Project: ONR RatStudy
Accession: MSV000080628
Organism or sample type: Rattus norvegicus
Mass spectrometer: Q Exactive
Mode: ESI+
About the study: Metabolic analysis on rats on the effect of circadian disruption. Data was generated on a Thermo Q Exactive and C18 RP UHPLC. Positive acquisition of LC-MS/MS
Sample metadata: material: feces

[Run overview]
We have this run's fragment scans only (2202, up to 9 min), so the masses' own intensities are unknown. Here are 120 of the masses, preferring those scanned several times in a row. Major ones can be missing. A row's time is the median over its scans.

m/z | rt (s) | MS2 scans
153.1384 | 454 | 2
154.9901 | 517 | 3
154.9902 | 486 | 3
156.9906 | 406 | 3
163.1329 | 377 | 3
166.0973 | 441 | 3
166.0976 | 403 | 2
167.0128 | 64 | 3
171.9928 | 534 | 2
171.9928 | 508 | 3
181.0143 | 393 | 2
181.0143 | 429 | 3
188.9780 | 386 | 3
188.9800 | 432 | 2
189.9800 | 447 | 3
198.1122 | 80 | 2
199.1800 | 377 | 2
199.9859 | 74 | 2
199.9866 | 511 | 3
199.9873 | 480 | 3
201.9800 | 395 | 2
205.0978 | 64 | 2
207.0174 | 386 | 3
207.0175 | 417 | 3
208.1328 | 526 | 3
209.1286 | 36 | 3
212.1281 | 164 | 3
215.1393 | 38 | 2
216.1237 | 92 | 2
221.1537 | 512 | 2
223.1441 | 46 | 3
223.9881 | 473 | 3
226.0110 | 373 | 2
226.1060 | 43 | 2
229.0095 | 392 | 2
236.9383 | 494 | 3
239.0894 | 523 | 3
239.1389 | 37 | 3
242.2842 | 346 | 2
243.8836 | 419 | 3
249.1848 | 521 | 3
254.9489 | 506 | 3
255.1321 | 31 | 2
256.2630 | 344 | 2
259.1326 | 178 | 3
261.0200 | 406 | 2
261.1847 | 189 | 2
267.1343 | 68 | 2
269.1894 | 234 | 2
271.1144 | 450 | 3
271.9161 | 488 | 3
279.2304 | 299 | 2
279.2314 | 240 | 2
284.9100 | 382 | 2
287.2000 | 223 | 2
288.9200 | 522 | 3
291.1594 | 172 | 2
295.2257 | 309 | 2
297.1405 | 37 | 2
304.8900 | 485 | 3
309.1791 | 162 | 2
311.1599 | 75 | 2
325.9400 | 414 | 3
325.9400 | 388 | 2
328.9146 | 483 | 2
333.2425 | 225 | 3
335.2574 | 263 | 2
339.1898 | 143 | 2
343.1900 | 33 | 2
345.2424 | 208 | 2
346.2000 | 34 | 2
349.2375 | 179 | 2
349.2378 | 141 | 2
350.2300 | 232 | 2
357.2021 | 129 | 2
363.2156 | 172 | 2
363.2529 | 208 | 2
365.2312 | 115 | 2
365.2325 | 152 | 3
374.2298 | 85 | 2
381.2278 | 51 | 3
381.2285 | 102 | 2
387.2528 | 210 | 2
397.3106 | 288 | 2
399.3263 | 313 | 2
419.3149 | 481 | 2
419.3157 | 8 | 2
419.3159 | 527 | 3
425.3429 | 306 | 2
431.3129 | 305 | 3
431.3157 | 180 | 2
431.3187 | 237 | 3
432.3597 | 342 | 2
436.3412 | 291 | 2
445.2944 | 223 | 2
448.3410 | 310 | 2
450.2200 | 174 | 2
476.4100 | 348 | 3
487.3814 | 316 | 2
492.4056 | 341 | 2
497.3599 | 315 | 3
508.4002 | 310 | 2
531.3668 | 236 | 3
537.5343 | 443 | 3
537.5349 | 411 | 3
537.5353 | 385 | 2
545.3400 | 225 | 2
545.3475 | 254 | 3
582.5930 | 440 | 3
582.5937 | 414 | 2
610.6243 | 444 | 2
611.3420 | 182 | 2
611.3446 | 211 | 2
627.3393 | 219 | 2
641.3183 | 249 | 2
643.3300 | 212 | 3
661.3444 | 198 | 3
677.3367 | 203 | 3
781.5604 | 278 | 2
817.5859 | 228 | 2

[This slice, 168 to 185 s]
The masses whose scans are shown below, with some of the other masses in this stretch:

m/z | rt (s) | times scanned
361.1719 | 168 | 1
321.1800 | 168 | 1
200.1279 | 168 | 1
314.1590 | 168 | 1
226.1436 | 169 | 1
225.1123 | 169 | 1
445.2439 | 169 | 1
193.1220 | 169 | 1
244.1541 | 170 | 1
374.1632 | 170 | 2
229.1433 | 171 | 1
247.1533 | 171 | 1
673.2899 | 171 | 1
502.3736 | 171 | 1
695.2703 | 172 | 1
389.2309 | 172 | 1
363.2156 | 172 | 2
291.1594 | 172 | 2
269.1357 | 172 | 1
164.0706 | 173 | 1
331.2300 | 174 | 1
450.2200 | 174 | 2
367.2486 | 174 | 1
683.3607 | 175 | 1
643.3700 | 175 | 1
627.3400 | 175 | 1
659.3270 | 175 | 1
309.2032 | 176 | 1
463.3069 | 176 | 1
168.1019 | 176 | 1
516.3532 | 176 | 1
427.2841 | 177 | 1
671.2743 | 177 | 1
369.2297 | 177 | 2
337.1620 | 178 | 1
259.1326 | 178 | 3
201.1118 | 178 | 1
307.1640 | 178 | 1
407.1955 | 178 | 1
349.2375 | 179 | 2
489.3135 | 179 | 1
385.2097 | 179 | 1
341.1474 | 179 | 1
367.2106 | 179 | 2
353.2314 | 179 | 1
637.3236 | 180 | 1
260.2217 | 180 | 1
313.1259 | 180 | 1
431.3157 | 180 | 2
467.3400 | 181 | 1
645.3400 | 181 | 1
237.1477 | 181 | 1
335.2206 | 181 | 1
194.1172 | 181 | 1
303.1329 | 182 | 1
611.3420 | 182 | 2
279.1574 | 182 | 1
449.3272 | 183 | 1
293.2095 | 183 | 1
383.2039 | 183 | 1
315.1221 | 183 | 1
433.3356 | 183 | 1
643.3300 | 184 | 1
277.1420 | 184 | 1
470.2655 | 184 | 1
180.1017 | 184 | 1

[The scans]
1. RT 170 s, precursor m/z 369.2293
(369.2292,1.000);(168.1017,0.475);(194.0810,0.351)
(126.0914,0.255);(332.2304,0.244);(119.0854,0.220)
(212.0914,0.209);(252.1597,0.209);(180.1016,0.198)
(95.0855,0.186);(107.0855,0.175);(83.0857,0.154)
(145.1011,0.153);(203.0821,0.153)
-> Fragments with one fitting formula: 145.1011 C11H13+, 126.0914 C7H12NO+, 119.0854 C9H11+, 107.0855 C8H11+, 95.0855 C7H11+, 83.0857 C6H11+.

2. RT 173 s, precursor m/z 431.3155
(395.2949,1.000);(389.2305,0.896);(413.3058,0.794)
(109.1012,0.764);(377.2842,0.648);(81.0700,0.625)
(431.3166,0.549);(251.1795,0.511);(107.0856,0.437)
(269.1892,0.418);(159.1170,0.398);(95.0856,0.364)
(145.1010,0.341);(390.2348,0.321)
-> Precursor loses H2O to 413.3058, 2 H2O to 395.2949, 3 H2O to 377.2842. Fragments with one fitting formula: 159.1170 C12H15+, 145.1010 C11H13+, 109.1012 C8H13+, 107.0856 C8H11+, 95.0856 C7H11+, 81.0700 C6H9+.

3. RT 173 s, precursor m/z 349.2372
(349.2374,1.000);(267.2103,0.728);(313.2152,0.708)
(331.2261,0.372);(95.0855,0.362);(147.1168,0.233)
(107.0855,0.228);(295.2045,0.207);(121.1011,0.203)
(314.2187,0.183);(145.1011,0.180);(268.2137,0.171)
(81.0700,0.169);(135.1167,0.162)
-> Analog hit: aphidicolin | CC1(CO)C(O)CCC2(C)C1CCC1CC3CC12CCC3(O)CO | [M+H-H2O]+ | delta +27.9949 | +CO. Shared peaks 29, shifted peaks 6. That gives C21H33O4+. The scaffold is a hypothesis.
Fragment ions:
  81.0700 = C6H9+
  95.0855 = C7H11+
  107.0855 = C8H11+
  121.1011 = C9H13+
  135.1167 = C10H15+
  145.1011 = C11H13+
  147.1168 = C11H15+
  267.2103 = C20H27+
  295.2045 = C21H27O+ (3 H2O lost)
  313.2152 = C21H29O2+ (2 H2O lost)
  331.2261 = C21H31O3+ (H2O lost)
  349.2374 = precursor

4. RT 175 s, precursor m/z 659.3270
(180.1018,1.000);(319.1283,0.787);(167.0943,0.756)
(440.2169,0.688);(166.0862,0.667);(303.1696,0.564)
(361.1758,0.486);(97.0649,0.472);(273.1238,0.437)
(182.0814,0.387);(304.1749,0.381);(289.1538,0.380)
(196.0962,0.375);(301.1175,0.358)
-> Fragments with one fitting formula: 97.0649 C6H9O+.

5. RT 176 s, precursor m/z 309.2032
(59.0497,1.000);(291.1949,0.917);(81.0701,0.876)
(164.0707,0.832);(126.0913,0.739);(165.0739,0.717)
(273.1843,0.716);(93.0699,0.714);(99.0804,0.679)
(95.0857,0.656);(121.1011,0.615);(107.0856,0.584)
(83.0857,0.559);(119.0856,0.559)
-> Ion formula probably C18H29O4+.
Fragment ions:
  59.0497 = C3H7O+
  81.0701 = C6H9+
  83.0857 = C6H11+
  93.0699 = C7H9+
  95.0857 = C7H11+
  99.0804 = C6H11O+
  107.0856 = C8H11+
  119.0856 = C9H11+
  121.1011 = C9H13+
  273.1843 = C18H25O2+ (2 H2O lost)
  291.1949 = C18H27O3+ (H2O lost)

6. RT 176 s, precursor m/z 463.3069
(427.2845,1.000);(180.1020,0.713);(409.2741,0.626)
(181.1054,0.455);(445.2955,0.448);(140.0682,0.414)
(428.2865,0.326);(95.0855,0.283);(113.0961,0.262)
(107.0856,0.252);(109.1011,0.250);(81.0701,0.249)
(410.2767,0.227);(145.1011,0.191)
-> Precursor loses H2O to 445.2955, 2 H2O to 427.2845, 3 H2O to 409.2741. Fragments with one fitting formula: 145.1011 C11H13+, 113.0961 C7H13O+, 109.1011 C8H13+, 107.0856 C8H11+, 95.0855 C7H11+, 81.0701 C6H9+.

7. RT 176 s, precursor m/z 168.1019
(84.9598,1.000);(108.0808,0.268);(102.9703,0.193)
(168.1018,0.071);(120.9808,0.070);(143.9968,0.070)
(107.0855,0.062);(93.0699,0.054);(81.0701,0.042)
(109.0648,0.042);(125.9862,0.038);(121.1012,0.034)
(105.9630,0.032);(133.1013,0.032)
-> Ion formula probably C9H14NO2+. Much of the strong signal is not assigned to this ion.

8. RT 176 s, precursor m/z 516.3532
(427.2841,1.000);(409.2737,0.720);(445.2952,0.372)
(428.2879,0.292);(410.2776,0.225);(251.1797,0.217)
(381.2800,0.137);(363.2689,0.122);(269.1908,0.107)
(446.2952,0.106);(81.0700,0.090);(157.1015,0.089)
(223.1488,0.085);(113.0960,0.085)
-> C27H50NO8+; most likely C27H46O8 as [M+NH4]+. No structure assigned.
Fragment ions:
  81.0700 = C6H9+
  113.0960 = C7H13O+
  157.1015 = C12H13+
  223.1488 = C17H19+
  251.1797 = C19H23+
  269.1908 = C19H25O+
  381.2800 = C26H37O2+
  427.2841 = C27H39O4+
  445.2952 = C27H41O5+

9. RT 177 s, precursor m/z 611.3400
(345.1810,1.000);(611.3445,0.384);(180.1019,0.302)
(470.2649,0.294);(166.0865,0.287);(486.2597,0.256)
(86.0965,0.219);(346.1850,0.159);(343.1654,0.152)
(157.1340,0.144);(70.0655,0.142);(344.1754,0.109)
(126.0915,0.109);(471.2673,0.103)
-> C33H47N4O7+; most likely C33H46N4O7 as [M+H]+. No structure assigned.
Fragment ions:
  70.0655 = C4H8N+
  86.0965 = C5H12N+
  126.0915 = C7H12NO+
  157.1340 = C8H17N2O+
  166.0865 = C9H12NO2+
  180.1019 = C10H14NO2+
  343.1654 = C19H23N2O4+
  344.1754 = C22H22N3O+
  345.1810 = C19H25N2O4+
  470.2649 = C26H36N3O5+
  486.2597 = C26H36N3O6+
  611.3445 = precursor

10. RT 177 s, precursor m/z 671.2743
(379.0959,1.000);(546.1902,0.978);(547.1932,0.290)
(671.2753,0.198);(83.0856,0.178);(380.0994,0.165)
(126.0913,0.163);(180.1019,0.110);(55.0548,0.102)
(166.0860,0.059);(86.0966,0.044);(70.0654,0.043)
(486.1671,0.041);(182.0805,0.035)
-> Fragments with one fitting formula: 83.0856 C6H11+, 55.0548 C4H7+.

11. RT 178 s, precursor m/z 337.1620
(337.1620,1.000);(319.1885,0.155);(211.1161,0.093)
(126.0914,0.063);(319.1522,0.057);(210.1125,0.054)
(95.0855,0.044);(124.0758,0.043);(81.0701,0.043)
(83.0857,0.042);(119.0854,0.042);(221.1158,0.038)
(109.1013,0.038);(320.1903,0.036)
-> C16H26NaO6+; most likely C16H26O6 as [M+Na]+. No structure assigned.

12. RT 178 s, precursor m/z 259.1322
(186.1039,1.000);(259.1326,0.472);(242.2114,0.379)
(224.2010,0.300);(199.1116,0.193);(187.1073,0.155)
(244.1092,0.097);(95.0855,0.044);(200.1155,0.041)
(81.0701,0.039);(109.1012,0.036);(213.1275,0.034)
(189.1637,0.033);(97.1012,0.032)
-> C16H19O3+; most likely C16H18O3 as [M+H]+. No structure assigned.
Fragment ions:
  95.0855 = C7H11+
  186.1039 = C13H14O+•
  199.1116 = C14H15O+ (C2H4O2 lost)
  259.1326 = precursor

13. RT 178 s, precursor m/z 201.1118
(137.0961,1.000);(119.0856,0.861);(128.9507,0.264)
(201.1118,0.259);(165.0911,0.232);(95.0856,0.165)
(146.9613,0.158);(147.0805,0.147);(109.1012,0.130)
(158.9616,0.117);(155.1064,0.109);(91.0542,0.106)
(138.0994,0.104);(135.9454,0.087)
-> C10H17O4+; most likely C10H16O4 as [M+H]+. No structure assigned.
Fragment ions:
  91.0542 = C7H7+
  95.0856 = C7H11+
  109.1012 = C8H13+ (C2H4O4 lost)
  119.0856 = C9H11+
  137.0961 = C9H13O+ (CH2O2 + H2O lost)
  147.0805 = C10H11O+ (3 H2O lost)
  155.1064 = C9H15O2+ (CH2O2 lost)
  165.0911 = C10H13O2+ (2 H2O lost)
  201.1118 = precursor

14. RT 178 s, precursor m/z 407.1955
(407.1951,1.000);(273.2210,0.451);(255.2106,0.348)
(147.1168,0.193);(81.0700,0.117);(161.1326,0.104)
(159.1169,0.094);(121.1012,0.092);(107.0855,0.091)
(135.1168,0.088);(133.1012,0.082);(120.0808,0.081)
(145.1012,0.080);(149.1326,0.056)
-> C22H28N2NaO4+; most likely C22H28N2O4 as [M+Na]+. No structure assigned. This ion alone may not settle the call.
Fragment ions:
  81.0700 = C6H9+
  107.0855 = C8H11+
  120.0808 = C8H10N+
  121.1012 = C9H13+
  133.1012 = C10H13+
  135.1168 = C10H15+
  145.1012 = C11H13+
  147.1168 = C11H15+
  149.1326 = C11H17+
  159.1169 = C12H15+
  161.1326 = C12H17+
  255.2106 = C19H27+
  407.1951 = precursor

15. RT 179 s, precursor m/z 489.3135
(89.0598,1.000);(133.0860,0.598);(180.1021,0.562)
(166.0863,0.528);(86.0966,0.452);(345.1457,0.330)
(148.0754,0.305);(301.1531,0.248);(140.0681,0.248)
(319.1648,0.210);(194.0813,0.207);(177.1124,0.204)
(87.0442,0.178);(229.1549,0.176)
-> Fragments with one fitting formula: 133.0860 C6H13O3+, 89.0598 C4H9O2+, 87.0442 C4H7O2+, 86.0966 C5H12N+. Commonly read as 133.0860 (polyethylene glycol unit), 89.0598 (polyethylene glycol unit), 86.0966 (leucine or isoleucine immonium), though other structures fit.

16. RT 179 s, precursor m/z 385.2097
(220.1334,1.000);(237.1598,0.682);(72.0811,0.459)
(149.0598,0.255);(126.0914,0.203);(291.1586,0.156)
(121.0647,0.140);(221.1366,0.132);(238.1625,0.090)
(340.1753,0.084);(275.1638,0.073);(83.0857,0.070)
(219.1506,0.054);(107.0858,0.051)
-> Fragments with one fitting formula: 126.0914 C7H12NO+, 107.0858 C8H11+, 83.0857 C6H11+, 72.0811 C4H10N+.

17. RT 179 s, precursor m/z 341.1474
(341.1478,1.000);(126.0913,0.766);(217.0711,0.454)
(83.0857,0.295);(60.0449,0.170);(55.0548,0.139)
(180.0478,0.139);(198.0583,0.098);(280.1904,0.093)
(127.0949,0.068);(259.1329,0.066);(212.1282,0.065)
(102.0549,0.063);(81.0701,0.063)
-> C17H22N2NaO4+; most likely C17H22N2O4 as [M+Na]+. No structure assigned. This ion alone may not settle the call.
Fragment ions:
  55.0548 = C4H7+
  60.0449 = C2H6NO+
  81.0701 = C6H9+
  83.0857 = C6H11+
  102.0549 = C4H8NO2+
  126.0913 = C7H12NO+
  212.1282 = C11H18NO3+
  217.0711 = C10H12NNaO3+•
  259.1329 = C16H19O3+ (CH3N2NaO lost)
  341.1478 = precursor

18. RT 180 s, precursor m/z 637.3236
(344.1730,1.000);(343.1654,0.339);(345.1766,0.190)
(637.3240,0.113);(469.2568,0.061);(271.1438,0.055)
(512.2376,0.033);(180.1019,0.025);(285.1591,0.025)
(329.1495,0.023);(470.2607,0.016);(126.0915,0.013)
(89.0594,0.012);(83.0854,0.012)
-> C34H45N4O8+; most likely C17H22N2O4 as [2M+H]+. No structure assigned. This ion alone may not settle the call.
Fragment ions:
  271.1438 = C16H19N2O2+
  343.1654 = C19H23N2O4+
  344.1730 = C19H24N2O4+•
  637.3240 = precursor

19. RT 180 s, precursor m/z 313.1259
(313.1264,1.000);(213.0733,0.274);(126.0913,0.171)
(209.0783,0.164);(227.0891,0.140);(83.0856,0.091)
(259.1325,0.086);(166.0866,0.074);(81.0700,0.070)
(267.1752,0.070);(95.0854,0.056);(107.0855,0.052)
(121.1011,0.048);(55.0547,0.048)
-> Fragments with one fitting formula: 121.1011 C9H13+, 107.0855 C8H11+, 95.0854 C7H11+, 83.0856 C6H11+, 81.0700 C6H9+, 55.0547 C4H7+.

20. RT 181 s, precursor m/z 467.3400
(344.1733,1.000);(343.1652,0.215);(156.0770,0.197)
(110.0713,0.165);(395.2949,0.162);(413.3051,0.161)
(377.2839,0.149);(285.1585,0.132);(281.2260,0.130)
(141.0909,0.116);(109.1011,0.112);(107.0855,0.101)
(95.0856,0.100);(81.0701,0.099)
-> Fragments with one fitting formula: 109.1011 C8H13+, 107.0855 C8H11+, 95.0856 C7H11+, 81.0701 C6H9+.

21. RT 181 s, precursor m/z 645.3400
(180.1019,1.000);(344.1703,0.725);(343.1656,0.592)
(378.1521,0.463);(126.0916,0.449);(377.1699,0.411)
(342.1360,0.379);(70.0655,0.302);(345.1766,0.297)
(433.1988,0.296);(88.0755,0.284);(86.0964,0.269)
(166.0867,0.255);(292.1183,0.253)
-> Fragments with one fitting formula: 126.0916 C7H12NO+, 88.0755 C4H10NO+, 86.0964 C5H12N+, 70.0655 C4H8N+. Commonly read as 86.0964 (leucine or isoleucine immonium), 70.0655 (proline immonium), though other structures fit.

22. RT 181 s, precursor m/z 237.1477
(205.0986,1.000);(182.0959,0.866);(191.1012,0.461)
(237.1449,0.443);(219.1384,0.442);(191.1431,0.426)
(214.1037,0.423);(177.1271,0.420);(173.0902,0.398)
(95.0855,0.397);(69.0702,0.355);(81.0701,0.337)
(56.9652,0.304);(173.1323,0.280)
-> Precursor loses H2O to 219.1384, CH2O2 to 191.1431, C2H4O2 to 177.1271, CH2O2 + H2O to 173.1323. Fragments with one fitting formula: 173.1323 C13H17+, 95.0855 C7H11+, 81.0701 C6H9+, 69.0702 C5H9+.

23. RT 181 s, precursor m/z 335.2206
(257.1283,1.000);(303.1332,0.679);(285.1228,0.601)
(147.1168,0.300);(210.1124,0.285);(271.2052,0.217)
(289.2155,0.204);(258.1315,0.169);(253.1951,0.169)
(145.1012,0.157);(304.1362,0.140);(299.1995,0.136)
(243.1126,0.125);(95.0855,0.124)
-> Ion formula probably C20H31O4+. Much of the strong signal is not assigned to this ion.

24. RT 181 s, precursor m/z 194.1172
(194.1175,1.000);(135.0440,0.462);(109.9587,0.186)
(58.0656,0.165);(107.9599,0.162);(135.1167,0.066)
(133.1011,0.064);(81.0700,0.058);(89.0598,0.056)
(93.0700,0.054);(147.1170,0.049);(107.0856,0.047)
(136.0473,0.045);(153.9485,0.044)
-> C11H16NO2+; most likely C11H15NO2 as [M+H]+. No structure assigned.
Fragment ions:
  58.0656 = C3H8N+
  81.0700 = C6H9+
  93.0700 = C7H9+
  107.0856 = C8H11+ (C3H5NO2 lost)
  133.1011 = C10H13+ (CH3NO2 lost)
  135.0440 = C8H7O2+ (C3H9N lost)
  135.1167 = C10H15+ (CHNO2 lost)
  194.1175 = precursor

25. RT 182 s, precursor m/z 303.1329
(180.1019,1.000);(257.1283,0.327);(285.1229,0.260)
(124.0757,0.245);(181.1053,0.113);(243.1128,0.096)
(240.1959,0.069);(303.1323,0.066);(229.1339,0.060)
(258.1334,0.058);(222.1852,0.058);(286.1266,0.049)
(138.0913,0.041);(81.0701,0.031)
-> C16H19N2O4+; most likely C16H18N2O4 as [M+H]+. No structure assigned.
Possible structures for C16H18N2O4 [M+H]+ (probability):
  C=CC1=C(C)C(=CC2=C(C)C(CCC(=O)O)C(=O)N2)NC1=O, p=0.17
  none of these, p=0.83
Fragment ions:
  124.0757 = C7H10NO+
  138.0913 = C8H12NO+
  180.1019 = C10H14NO2+
  229.1339 = C14H17N2O+ (C2H2O3 lost)
  243.1128 = C14H15N2O2+ (C2H4O2 lost)
  257.1283 = C15H17N2O2+ (CH2O2 lost)
  285.1229 = C16H17N2O3+ (H2O lost)
  303.1323 = precursor

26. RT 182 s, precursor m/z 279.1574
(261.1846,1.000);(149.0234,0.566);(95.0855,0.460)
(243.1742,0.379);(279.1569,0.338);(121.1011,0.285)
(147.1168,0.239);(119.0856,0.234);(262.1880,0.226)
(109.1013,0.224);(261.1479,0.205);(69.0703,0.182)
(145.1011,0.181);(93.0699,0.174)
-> Ion formula probably C16H23O4+. This scan alone may not settle the call.
Fragment ions:
  69.0703 = C5H9+
  93.0699 = C7H9+
  95.0855 = C7H11+
  109.1013 = C8H13+
  119.0856 = C9H11+
  121.1011 = C9H13+
  145.1011 = C11H13+
  147.1168 = C11H15+
  149.0234 = C8H5O3+
  261.1479 = C16H21O3+ (H2O lost)
  279.1569 = precursor

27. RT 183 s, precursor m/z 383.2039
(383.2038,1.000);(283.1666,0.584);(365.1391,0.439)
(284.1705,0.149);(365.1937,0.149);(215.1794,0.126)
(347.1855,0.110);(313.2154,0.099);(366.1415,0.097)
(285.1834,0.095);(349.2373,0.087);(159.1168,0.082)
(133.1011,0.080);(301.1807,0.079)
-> Precursor loses H2O to 365.1937. Fragments with one fitting formula: 159.1168 C12H15+, 133.1011 C10H13+.

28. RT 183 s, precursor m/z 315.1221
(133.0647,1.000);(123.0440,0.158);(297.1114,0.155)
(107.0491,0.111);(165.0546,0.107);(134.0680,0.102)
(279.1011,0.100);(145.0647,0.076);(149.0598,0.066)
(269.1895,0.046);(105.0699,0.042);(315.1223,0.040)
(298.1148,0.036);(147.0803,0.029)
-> C18H19O5+; most likely C18H18O5 as [M+H]+. No structure assigned.
Possible structures for C18H18O5 [M+H]+ (probability):
  5-Hydroxyenterolactone, O=C1OCC(Cc2cccc(O)c2)C1Cc1cc(O)cc(O)c1, p=0.26
  4'-Hydroxyenterolactone, O=C1OCC(Cc2ccc(O)c(O)c2)C1Cc1cccc(O)c1, p=0.10
  4-Hydroxyenterolactone, O=C1OCC(Cc2cccc(O)c2)C1Cc1ccc(O)c(O)c1, p=0.08
  6'-Hydroxyenterolactone, O=C1OCC(Cc2cc(O)ccc2O)C1Cc1cccc(O)c1, p=0.04
  6-Hydroxyenterolactone, O=C1OCC(Cc2cccc(O)c2)C1Cc1cc(O)ccc1O, p=0.04
  none of these, p=0.48
Fragment ions:
  105.0699 = C8H9+
  107.0491 = C7H7O+
  123.0440 = C7H7O2+
  133.0647 = C9H9O+
  145.0647 = C10H9O+
  149.0598 = C9H9O2+
  165.0546 = C9H9O3+
  279.1011 = C18H15O3+ (2 H2O lost)
  297.1114 = C18H17O4+ (H2O lost)
  315.1223 = precursor

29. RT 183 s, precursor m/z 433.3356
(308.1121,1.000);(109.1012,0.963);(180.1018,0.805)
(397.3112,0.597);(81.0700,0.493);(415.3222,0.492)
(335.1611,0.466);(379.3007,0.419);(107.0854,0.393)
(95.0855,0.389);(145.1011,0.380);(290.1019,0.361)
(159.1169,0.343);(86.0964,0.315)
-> Fragments with one fitting formula: 159.1169 C12H15+, 145.1011 C11H13+, 109.1012 C8H13+, 107.0854 C8H11+, 95.0855 C7H11+, 86.0964 C5H12N+, 81.0700 C6H9+. Commonly read as 86.0964 (leucine or isoleucine immonium), though other structures fit.

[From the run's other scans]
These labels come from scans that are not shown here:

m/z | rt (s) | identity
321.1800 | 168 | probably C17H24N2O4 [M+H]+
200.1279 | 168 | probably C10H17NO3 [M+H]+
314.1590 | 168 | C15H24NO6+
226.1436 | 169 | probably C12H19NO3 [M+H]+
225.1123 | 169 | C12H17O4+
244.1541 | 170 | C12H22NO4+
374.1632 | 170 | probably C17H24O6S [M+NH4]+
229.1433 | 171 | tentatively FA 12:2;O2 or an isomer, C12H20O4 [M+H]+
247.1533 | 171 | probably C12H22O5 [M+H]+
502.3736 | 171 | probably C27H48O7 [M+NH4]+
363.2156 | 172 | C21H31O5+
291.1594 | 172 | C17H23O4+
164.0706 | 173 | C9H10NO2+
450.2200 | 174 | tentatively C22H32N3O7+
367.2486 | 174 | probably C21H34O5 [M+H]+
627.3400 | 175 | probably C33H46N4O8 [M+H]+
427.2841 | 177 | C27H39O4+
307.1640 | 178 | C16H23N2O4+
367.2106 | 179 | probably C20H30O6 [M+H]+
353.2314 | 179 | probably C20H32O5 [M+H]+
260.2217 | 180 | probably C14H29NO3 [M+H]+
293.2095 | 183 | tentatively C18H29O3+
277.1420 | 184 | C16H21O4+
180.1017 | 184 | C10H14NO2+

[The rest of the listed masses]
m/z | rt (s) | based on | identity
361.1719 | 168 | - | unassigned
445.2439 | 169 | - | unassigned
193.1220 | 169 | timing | probably [M+H-2H2O]+ of the molecule that gives 229.1433 (tentatively FA 12:2;O2 or an isomer)
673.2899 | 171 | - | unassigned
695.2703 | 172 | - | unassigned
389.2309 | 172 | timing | probably [M+Na]+ of the molecule that gives 367.2486 (C21H34O5)
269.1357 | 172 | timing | probably [M+Na]+ of the molecule that gives 247.1533 (C12H22O5)
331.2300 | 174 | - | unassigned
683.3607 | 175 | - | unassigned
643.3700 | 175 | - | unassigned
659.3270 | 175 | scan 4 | unassigned
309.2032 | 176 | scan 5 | tentatively C18H29O4+
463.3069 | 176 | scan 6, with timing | probably [M+H-2H2O]+ of the molecule that gives 516.3532 (C27H46O8)
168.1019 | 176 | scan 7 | tentatively C9H14NO2+ (the spectrum may be mixed)
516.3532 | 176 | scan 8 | probably C27H46O8 [M+NH4]+
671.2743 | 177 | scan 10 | unassigned
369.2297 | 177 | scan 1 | unassigned
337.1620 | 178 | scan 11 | probably C16H26O6 [M+Na]+
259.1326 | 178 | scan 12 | probably C16H18O3 [M+H]+
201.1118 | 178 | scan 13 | probably C10H16O4 [M+H]+
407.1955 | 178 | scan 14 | probably C22H28N2O4 [M+Na]+
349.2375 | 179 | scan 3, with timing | probably [M+H-H2O]+ of the molecule that gives 367.2486 (C21H34O5)
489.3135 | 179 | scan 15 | unassigned
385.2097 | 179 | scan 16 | unassigned
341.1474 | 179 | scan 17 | probably C17H22N2O4 [M+Na]+
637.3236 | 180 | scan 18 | probably C17H22N2O4 [2M+H]+
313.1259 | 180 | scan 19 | unassigned
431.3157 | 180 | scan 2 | unassigned
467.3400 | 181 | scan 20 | unassigned
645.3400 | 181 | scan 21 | unassigned
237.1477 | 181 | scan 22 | unassigned
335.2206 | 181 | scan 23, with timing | probably [M+H-H2O]+ of the molecule that gives 353.2314 (C20H32O5)
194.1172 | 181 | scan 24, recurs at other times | probably C11H15NO2 [M+H]+ (perhaps background, or a peak's tail)
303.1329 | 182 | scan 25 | probably C16H18N2O4 [M+H]+
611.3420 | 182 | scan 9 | probably C33H46N4O7 [M+H]+
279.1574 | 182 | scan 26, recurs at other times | tentatively C16H23O4+ (perhaps background, or a peak's tail)
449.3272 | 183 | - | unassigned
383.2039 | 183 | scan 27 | unassigned
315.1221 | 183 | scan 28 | probably C18H18O5 [M+H]+
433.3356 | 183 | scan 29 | unassigned
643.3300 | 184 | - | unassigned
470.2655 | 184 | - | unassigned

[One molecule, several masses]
- At 171 s, 2 masses probably come from one molecule, tentatively FA 12:2;O2 or an isomer (C12H20O4): 229.1433 [M+H]+ and 193.1220 [M+H-2H2O]+.
- At 171 s, 2 masses probably come from one molecule, C12H22O5: 247.1533 [M+H]+ and 269.1357 [M+Na]+.
- At 174 s, 3 masses probably come from one molecule, C21H34O5: 367.2486 [M+H]+, 389.2309 [M+Na]+ and 349.2375 [M+H-H2O]+.
- At 176 s, 2 masses probably come from one molecule, C27H46O8: 516.3532 [M+NH4]+ and 463.3069 [M+H-2H2O]+.
- At 179 s, 2 masses probably come from one molecule, C20H32O5: 353.2314 [M+H]+ and 335.2206 [M+H-H2O]+.